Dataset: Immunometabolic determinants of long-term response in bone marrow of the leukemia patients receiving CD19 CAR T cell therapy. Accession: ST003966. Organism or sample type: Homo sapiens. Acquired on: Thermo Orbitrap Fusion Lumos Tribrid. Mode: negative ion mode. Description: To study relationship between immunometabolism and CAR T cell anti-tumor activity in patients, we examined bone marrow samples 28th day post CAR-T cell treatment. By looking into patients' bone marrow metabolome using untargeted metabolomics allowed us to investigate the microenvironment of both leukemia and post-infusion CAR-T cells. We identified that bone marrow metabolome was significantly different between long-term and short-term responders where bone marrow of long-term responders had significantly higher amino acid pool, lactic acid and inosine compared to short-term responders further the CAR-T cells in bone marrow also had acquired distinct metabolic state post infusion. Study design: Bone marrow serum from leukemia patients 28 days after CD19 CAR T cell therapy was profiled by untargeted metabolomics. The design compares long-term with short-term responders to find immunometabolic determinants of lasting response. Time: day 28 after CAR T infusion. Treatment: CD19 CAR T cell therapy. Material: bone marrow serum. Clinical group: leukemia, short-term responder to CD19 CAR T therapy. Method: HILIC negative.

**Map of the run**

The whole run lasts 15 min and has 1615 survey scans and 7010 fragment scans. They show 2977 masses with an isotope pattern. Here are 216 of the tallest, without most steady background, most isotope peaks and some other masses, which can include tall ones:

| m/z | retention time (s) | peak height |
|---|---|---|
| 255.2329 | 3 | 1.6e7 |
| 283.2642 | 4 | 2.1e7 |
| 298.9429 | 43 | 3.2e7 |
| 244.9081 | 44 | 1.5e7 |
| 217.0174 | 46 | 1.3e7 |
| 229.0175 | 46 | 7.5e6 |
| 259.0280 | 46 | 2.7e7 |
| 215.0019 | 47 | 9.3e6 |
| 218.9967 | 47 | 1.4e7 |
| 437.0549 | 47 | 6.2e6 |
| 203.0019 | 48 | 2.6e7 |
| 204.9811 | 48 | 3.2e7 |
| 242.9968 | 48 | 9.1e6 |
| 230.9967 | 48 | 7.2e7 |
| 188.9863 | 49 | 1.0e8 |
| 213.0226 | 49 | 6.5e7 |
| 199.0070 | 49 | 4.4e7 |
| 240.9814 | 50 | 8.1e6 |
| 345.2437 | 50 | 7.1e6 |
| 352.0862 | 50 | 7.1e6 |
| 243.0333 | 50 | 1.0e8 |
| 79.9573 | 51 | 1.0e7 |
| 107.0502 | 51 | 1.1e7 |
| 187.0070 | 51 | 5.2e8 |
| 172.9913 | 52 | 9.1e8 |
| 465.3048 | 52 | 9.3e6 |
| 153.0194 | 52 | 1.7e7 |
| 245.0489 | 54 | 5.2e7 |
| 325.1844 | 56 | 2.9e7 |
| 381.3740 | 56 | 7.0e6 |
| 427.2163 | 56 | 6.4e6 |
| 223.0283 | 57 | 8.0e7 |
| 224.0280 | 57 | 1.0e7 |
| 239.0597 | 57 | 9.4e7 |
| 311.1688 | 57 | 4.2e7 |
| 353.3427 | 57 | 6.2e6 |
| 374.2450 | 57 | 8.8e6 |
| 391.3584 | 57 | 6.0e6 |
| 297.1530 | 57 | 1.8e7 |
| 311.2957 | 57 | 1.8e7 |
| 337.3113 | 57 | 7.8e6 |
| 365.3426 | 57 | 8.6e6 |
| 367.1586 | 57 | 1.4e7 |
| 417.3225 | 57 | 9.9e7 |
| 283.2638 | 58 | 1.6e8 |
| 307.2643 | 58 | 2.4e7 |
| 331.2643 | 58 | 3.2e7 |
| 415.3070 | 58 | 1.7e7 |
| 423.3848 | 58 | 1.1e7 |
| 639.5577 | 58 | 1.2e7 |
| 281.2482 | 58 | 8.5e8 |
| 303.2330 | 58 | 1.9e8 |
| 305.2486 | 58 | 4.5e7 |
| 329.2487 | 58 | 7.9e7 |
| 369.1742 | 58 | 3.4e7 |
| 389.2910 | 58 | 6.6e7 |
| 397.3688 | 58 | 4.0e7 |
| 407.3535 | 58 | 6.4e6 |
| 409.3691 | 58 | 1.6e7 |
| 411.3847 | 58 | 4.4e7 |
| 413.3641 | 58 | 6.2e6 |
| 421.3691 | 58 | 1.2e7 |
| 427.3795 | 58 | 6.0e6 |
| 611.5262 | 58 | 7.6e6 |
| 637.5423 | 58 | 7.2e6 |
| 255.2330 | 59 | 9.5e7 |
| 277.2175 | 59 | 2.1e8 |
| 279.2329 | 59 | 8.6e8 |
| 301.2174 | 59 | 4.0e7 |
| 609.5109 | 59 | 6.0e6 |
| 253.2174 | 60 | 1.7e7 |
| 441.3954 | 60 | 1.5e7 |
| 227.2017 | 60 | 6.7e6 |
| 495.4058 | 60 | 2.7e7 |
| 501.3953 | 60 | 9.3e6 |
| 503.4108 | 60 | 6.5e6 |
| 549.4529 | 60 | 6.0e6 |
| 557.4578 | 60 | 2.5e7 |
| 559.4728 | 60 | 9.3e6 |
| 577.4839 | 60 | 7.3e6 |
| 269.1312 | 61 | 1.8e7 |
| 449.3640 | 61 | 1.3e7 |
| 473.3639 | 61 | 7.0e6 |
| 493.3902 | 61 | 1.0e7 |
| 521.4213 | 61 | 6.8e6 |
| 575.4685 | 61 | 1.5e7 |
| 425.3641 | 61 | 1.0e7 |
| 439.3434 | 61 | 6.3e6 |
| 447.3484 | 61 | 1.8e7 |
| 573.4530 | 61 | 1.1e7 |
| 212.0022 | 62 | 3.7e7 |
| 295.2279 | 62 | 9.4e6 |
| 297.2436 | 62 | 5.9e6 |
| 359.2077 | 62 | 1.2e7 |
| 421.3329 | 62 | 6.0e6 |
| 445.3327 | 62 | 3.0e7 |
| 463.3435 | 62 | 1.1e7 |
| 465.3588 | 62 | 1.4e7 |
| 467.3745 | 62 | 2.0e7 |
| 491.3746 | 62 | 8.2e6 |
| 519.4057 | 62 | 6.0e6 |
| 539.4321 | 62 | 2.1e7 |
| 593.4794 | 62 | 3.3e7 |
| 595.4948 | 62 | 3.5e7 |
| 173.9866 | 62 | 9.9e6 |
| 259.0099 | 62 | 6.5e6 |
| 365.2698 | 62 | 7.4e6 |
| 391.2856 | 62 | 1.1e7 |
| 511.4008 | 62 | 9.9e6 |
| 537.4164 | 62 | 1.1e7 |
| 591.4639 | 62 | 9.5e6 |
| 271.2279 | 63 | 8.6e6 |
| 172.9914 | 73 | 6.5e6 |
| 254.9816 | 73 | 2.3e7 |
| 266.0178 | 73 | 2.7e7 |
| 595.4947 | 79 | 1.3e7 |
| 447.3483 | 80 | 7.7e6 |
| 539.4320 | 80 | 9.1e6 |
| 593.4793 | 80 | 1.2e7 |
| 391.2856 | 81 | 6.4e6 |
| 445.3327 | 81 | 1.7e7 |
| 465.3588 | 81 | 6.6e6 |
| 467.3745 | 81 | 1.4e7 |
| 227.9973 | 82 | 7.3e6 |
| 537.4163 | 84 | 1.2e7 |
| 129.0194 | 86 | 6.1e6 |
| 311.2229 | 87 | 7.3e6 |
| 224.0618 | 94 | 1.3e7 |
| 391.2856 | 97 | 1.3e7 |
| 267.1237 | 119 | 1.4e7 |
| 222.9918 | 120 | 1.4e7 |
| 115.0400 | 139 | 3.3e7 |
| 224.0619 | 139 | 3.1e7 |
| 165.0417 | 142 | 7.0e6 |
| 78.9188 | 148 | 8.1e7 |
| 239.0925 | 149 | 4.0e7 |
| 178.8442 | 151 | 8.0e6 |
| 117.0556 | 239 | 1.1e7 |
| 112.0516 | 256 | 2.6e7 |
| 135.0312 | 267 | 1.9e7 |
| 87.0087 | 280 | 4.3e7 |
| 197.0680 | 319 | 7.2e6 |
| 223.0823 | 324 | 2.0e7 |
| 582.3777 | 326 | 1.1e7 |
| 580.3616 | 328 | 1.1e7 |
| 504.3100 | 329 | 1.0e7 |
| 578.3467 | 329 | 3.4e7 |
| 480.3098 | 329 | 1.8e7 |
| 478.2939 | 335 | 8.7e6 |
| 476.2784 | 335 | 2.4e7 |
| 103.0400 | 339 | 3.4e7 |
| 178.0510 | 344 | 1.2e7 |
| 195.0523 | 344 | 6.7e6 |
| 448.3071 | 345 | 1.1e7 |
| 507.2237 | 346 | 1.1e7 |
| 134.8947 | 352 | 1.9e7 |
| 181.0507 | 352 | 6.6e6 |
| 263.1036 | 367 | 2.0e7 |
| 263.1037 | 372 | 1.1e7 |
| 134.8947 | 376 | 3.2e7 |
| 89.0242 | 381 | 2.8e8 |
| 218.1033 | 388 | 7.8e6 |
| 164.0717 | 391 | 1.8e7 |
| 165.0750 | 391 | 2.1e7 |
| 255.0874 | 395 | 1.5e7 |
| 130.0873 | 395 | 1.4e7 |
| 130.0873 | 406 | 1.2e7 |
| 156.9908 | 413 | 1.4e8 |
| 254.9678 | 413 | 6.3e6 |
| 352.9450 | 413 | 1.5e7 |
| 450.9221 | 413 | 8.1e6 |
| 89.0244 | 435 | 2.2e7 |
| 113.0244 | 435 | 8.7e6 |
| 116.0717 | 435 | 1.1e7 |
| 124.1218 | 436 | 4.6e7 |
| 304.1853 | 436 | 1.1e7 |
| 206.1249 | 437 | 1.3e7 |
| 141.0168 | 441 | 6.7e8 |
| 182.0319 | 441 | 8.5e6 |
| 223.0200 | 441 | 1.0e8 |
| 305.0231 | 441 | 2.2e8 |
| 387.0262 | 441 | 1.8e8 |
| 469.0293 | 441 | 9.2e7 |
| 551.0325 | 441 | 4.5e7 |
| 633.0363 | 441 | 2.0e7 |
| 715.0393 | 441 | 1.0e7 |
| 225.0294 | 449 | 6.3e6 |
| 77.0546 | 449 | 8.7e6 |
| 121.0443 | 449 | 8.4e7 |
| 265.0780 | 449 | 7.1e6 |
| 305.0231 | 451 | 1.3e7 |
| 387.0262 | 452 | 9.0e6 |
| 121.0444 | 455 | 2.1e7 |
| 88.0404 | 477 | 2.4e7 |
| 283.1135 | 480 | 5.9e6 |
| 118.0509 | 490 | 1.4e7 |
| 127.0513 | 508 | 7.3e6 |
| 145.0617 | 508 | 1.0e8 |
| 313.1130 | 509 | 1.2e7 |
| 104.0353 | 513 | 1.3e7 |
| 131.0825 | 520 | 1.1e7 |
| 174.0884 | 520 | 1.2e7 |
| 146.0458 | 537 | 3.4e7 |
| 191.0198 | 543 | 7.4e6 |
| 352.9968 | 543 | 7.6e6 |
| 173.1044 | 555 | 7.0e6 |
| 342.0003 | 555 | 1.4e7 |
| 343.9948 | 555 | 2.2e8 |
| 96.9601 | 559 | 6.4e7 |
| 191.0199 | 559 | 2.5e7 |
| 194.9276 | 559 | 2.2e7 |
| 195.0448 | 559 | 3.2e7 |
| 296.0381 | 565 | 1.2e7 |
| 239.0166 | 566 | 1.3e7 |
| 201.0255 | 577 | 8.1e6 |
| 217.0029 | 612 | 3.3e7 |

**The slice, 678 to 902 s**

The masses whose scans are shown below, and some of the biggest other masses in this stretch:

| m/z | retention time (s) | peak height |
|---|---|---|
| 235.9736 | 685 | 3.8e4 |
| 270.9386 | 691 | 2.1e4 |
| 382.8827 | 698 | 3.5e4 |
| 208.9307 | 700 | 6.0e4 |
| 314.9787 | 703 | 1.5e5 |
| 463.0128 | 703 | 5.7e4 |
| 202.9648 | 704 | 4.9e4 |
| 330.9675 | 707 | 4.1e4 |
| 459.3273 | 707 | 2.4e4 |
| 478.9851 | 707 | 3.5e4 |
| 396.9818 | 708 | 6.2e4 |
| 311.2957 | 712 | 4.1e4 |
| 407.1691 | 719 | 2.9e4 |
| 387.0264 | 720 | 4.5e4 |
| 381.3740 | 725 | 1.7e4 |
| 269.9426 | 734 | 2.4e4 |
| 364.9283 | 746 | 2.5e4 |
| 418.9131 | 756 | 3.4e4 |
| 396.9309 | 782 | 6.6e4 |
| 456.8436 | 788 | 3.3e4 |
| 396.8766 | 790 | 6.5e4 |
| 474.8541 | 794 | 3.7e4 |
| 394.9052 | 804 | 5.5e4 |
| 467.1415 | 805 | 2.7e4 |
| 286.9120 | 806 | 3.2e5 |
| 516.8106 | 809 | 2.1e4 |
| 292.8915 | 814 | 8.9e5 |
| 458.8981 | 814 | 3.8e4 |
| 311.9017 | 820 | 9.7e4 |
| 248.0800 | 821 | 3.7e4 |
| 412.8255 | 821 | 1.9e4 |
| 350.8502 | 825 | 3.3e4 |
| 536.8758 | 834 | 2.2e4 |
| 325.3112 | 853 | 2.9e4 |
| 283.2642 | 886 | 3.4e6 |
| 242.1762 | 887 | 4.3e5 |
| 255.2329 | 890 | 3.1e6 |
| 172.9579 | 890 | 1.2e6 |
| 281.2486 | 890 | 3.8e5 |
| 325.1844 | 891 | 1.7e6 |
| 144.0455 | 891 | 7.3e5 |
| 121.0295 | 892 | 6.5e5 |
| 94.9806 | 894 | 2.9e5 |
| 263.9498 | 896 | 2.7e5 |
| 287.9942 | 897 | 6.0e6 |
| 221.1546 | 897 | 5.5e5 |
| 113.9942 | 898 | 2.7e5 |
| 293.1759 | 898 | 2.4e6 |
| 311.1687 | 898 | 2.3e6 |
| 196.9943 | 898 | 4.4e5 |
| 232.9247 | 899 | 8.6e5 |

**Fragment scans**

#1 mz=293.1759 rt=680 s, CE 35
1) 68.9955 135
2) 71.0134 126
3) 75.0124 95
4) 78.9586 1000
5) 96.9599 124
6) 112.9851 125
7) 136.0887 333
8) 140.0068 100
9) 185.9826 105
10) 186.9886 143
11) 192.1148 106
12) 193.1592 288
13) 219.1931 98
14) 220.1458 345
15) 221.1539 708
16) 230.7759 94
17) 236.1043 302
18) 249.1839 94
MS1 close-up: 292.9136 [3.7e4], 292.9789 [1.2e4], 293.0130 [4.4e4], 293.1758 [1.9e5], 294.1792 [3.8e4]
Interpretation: C17H25O4-; most likely C17H26O4 as [M-H]-. No structure assigned. Estimated probability 0.97.
Peaks:
71.0134 C3H3O2-
136.0887 C9H12O-•
192.1148 C12H16O2-•
193.1592 C13H21O-
220.1458 C14H20O2-•
221.1539 C14H21O2- loss of C3H4O2
236.1043 C13H16O4-•
249.1839 C16H25O2- loss of CO2
Ranked candidates for C17H26O4 [M-H]-:
CC(C)(C)C1=CC(O)(CCC(=O)O)C=C(C(C)(C)C)C1=O: 0.27
2-(3,5-ditert-butyl-4-hydroxyphenoxy)propanoic acid, CC(Oc1cc(C(C)(C)C)c(O)c(C(C)(C)C)c1)C(=O)O: 0.03
not listed: 0.70

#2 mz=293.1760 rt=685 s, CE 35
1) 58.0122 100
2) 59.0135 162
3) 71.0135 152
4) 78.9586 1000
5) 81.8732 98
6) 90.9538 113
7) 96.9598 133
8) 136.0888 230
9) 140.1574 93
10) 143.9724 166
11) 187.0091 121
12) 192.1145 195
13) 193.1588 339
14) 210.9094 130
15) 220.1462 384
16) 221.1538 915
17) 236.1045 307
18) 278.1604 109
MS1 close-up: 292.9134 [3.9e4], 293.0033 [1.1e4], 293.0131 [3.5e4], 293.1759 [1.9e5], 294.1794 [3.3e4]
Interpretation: C17H25O4-; most likely C17H26O4 as [M-H]-. No structure assigned. Estimated probability 0.96.
Peaks:
59.0135 C2H3O2-
71.0135 C3H3O2-
136.0888 C9H12O-•
192.1145 C12H16O2-•
193.1588 C13H21O-
220.1462 C14H20O2-•
221.1538 C14H21O2- loss of C3H4O2
236.1045 C13H16O4-•
Ranked candidates for C17H26O4 [M-H]-:
CC(C)(C)C1=CC(O)(CCC(=O)O)C=C(C(C)(C)C)C1=O: 0.27
2-(3,5-ditert-butyl-4-hydroxyphenoxy)propanoic acid, CC(Oc1cc(C(C)(C)C)c(O)c(C(C)(C)C)c1)C(=O)O: 0.03
not listed: 0.70

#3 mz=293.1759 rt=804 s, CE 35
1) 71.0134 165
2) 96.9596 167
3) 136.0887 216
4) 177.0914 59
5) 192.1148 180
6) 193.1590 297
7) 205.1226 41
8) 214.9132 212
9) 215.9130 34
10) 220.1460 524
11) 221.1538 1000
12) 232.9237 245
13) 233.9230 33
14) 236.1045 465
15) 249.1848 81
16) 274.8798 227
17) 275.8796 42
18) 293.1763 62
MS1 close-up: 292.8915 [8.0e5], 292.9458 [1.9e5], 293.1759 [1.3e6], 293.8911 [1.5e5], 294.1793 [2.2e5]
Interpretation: [M-H]- of C17H26O4; probably CC(C)(C)C1=CC(O)(CCC(=O)O)C=C(C(C)(C)C)C1=O or a near isomer. Estimated probability 0.81. Class: Prenol lipids.
Peaks:
71.0134 C3H3O2-
136.0887 C9H12O-•
177.0914 C11H13O2-
192.1148 C12H16O2-•
193.1590 C13H21O-
205.1226 C13H17O2- loss of C4H8O2
220.1460 C14H20O2-•
221.1538 C14H21O2- loss of C3H4O2
236.1045 C13H16O4-•
249.1848 C16H25O2- loss of CO2
293.1763 precursor
Ranked candidates for C17H26O4 [M-H]-:
CC(C)(C)C1=CC(O)(CCC(=O)O)C=C(C(C)(C)C)C1=O: 0.43
not listed: 0.57

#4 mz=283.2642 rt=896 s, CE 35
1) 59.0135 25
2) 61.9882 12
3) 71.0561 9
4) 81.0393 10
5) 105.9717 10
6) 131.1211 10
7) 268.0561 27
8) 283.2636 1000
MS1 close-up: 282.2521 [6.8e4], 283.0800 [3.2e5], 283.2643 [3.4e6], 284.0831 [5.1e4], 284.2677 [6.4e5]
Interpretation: Best ion formula, uncertain: C18H35O2-.

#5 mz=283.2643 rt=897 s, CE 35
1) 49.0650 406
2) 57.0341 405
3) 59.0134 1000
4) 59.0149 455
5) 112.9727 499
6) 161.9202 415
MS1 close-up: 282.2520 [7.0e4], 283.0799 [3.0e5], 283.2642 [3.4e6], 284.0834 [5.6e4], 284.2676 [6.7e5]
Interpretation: C18H35O2-; most likely C18H36O2 as [M-H]-. No structure assigned.

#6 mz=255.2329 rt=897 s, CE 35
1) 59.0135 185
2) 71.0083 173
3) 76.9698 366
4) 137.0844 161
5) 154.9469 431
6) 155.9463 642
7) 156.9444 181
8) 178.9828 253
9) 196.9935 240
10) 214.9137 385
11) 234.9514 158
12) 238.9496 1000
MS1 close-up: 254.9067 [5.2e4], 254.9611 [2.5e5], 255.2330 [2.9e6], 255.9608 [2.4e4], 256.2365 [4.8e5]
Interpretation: Composition C16H31O2-; not identified further. This scan alone may not settle the call. Much of the strong signal is not assigned to this ion.

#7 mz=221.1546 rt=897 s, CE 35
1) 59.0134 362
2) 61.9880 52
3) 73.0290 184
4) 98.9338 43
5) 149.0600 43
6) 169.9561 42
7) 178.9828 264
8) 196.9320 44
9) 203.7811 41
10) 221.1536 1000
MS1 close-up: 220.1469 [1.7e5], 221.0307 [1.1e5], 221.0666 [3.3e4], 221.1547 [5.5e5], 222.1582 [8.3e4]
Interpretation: Composition C14H21O2-; not identified further. This scan alone may not settle the call. Estimated probability 0.97.
Peaks:
59.0134 C2H3O2-
73.0290 C3H5O2-
149.0600 C9H9O2- loss of C5H12
221.1536 precursor

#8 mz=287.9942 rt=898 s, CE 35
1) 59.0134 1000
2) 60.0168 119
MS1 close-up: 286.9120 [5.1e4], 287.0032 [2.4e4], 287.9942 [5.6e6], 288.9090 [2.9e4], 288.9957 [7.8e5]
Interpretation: By mass alone: 59.0134 C2H3O2-. Tentative formulas, best first: C8H8N3O5P2-, score 0.24.

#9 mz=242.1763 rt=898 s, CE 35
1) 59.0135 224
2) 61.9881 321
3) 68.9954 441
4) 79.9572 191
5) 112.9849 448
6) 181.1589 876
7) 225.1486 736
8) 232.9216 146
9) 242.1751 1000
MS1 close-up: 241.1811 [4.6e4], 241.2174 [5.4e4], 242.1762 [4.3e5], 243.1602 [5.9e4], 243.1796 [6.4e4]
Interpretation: Best ion formula, uncertain: C13H24NO3-. Estimated probability 0.68.
Peaks:
59.0135 C2H3O2-
181.1589 C12H21O- loss of CH3NO2
225.1486 C13H21O3- loss of NH3
242.1751 precursor

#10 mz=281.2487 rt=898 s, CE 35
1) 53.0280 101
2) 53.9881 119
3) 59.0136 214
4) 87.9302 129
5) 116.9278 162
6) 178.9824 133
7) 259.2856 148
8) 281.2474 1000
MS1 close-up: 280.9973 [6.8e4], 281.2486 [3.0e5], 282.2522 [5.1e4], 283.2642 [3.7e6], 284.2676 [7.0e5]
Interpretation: Best ion formula, uncertain: C18H33O2-.

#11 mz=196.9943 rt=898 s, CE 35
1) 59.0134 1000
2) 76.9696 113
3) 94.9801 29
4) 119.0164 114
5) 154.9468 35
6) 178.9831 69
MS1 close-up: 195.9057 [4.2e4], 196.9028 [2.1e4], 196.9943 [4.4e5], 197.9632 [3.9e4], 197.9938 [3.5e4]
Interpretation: Tentative formulas, best first: C5H9O4S2-, score 0.73. The first would be C5H10O4S2 as [M-H]-. If C5H9O4S2-: assigned ions: 178.9831 C5H7O3S2-, 119.0164 C4H7O2S-, 76.9696 CHO2S-, 59.0134 C2H3O2-.

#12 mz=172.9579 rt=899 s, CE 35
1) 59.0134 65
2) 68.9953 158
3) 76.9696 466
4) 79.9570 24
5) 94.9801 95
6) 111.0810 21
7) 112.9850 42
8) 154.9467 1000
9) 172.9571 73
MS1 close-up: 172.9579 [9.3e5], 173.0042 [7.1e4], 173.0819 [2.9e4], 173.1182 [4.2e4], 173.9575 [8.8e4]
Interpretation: Reads as inorganic or metal-containing ion. Estimated probability 0.80.

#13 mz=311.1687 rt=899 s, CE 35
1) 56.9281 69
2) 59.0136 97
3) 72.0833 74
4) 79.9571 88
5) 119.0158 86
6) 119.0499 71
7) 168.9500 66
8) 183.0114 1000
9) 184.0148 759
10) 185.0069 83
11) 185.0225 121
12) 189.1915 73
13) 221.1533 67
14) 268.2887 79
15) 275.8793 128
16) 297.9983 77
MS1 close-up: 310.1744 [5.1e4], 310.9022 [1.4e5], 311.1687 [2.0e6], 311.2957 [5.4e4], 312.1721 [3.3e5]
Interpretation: C17H27O3S-; most likely C17H28O3S as [M-H]-. No structure assigned. Much of the strong signal is not assigned to this ion.

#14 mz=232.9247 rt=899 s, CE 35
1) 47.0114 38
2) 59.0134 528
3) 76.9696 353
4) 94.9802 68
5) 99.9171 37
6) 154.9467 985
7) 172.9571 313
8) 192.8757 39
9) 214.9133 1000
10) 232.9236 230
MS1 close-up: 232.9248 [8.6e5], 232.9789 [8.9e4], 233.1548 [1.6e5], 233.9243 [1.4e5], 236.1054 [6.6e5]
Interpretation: Reads as inorganic or metal-containing ion. Estimated probability 0.80.

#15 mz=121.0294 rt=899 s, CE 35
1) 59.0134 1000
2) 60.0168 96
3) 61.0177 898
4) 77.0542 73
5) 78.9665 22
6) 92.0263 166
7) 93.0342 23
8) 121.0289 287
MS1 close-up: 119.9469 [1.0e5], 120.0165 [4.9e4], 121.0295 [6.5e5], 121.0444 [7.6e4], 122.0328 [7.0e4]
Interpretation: C7H5O2-; most likely C7H6O2 as [M-H]-. No structure assigned.

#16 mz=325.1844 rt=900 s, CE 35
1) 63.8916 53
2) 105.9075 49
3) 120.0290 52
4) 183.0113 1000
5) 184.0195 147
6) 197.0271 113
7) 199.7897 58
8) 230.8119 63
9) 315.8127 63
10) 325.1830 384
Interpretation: [M-H]- of C18H30O3S; a weak lead is 4-dodecan-6-ylbenzenesulfonic acid, CCCCCCC(CCCCC)c1ccc(S(=O)(=O)O)cc1 or something close to it. Estimated probability 0.51. Class: Benzene and substituted derivatives.
Peaks:
183.0113 C8H7O3S-
184.0195 C8H8O3S-•
197.0271 C9H9O3S-
325.1830 precursor

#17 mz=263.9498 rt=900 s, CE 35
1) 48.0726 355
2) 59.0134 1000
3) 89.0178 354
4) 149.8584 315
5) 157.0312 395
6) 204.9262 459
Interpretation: Reads as inorganic or metal-containing ion. This scan alone may not settle the call. Estimated probability 0.78.

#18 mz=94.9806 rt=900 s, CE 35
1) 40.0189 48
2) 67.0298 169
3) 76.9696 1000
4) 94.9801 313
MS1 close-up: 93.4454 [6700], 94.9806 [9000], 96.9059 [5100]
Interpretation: Reads as inorganic or metal-containing ion. This scan alone may not settle the call. Estimated probability 0.78.

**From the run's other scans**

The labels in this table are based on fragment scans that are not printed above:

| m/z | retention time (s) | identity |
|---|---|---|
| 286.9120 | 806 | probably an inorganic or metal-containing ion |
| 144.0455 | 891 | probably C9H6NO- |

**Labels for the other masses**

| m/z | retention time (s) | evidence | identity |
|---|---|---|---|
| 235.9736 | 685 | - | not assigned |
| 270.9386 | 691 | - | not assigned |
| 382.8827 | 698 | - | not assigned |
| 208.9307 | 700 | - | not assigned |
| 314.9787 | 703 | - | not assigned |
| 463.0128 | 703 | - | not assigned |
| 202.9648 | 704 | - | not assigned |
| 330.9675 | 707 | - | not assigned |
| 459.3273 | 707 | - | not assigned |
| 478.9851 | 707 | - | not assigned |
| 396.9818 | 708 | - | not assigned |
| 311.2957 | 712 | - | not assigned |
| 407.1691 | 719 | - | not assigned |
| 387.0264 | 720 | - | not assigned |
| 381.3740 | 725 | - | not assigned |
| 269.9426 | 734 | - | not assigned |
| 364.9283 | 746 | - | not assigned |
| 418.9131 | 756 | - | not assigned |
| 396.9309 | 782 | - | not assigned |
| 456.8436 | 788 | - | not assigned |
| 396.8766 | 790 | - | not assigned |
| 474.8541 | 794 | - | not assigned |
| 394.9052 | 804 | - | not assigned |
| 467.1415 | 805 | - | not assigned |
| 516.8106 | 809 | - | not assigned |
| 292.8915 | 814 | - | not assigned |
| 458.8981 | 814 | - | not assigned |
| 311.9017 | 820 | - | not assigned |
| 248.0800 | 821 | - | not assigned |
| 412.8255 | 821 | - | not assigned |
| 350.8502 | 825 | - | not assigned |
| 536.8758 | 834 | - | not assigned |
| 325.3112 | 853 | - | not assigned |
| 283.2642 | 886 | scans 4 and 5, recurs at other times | probably C18H36O2 [M-H]- (perhaps background, or a peak's tail) |
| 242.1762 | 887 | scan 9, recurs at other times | tentatively C13H24NO3- (perhaps background, or a peak's tail) |
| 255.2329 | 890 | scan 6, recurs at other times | probably C16H31O2- (the spectrum may be mixed) (perhaps background, or a peak's tail) |
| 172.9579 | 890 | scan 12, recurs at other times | probably an inorganic or metal-containing ion (perhaps background, or a peak's tail) |
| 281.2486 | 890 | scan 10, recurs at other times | tentatively C18H33O2- (perhaps background, or a peak's tail) |
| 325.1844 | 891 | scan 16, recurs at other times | tentatively 4-dodecan-6-ylbenzenesulfonic acid or an isomer, C18H30O3S [M-H]-, usually a lab contaminant (perhaps background, or a peak's tail) |
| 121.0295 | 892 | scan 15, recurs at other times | probably C7H6O2 [M-H]- (perhaps background, or a peak's tail) |
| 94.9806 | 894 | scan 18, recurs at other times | probably an inorganic or metal-containing ion (perhaps background, or a peak's tail) |
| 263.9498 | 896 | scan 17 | probably an inorganic or metal-containing ion |
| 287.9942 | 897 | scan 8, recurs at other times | not assigned (perhaps background, or a peak's tail) |
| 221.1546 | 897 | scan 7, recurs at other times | probably C14H21O2- (perhaps background, or a peak's tail) |
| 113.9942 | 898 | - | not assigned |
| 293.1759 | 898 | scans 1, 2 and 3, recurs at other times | likely CC(C)(C)C1=CC(O)(CCC(=O)O)C=C(C(C)(C)C)C1=O or an isomer, C17H26O4 [M-H]-, usually a lab contaminant (perhaps background, or a peak's tail) |
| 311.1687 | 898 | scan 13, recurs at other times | probably C17H28O3S [M-H]- (the spectrum may be mixed) (perhaps background, or a peak's tail) |
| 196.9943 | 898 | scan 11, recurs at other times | not assigned (perhaps background, or a peak's tail) |
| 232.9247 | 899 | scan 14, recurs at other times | probably an inorganic or metal-containing ion (perhaps background, or a peak's tail) |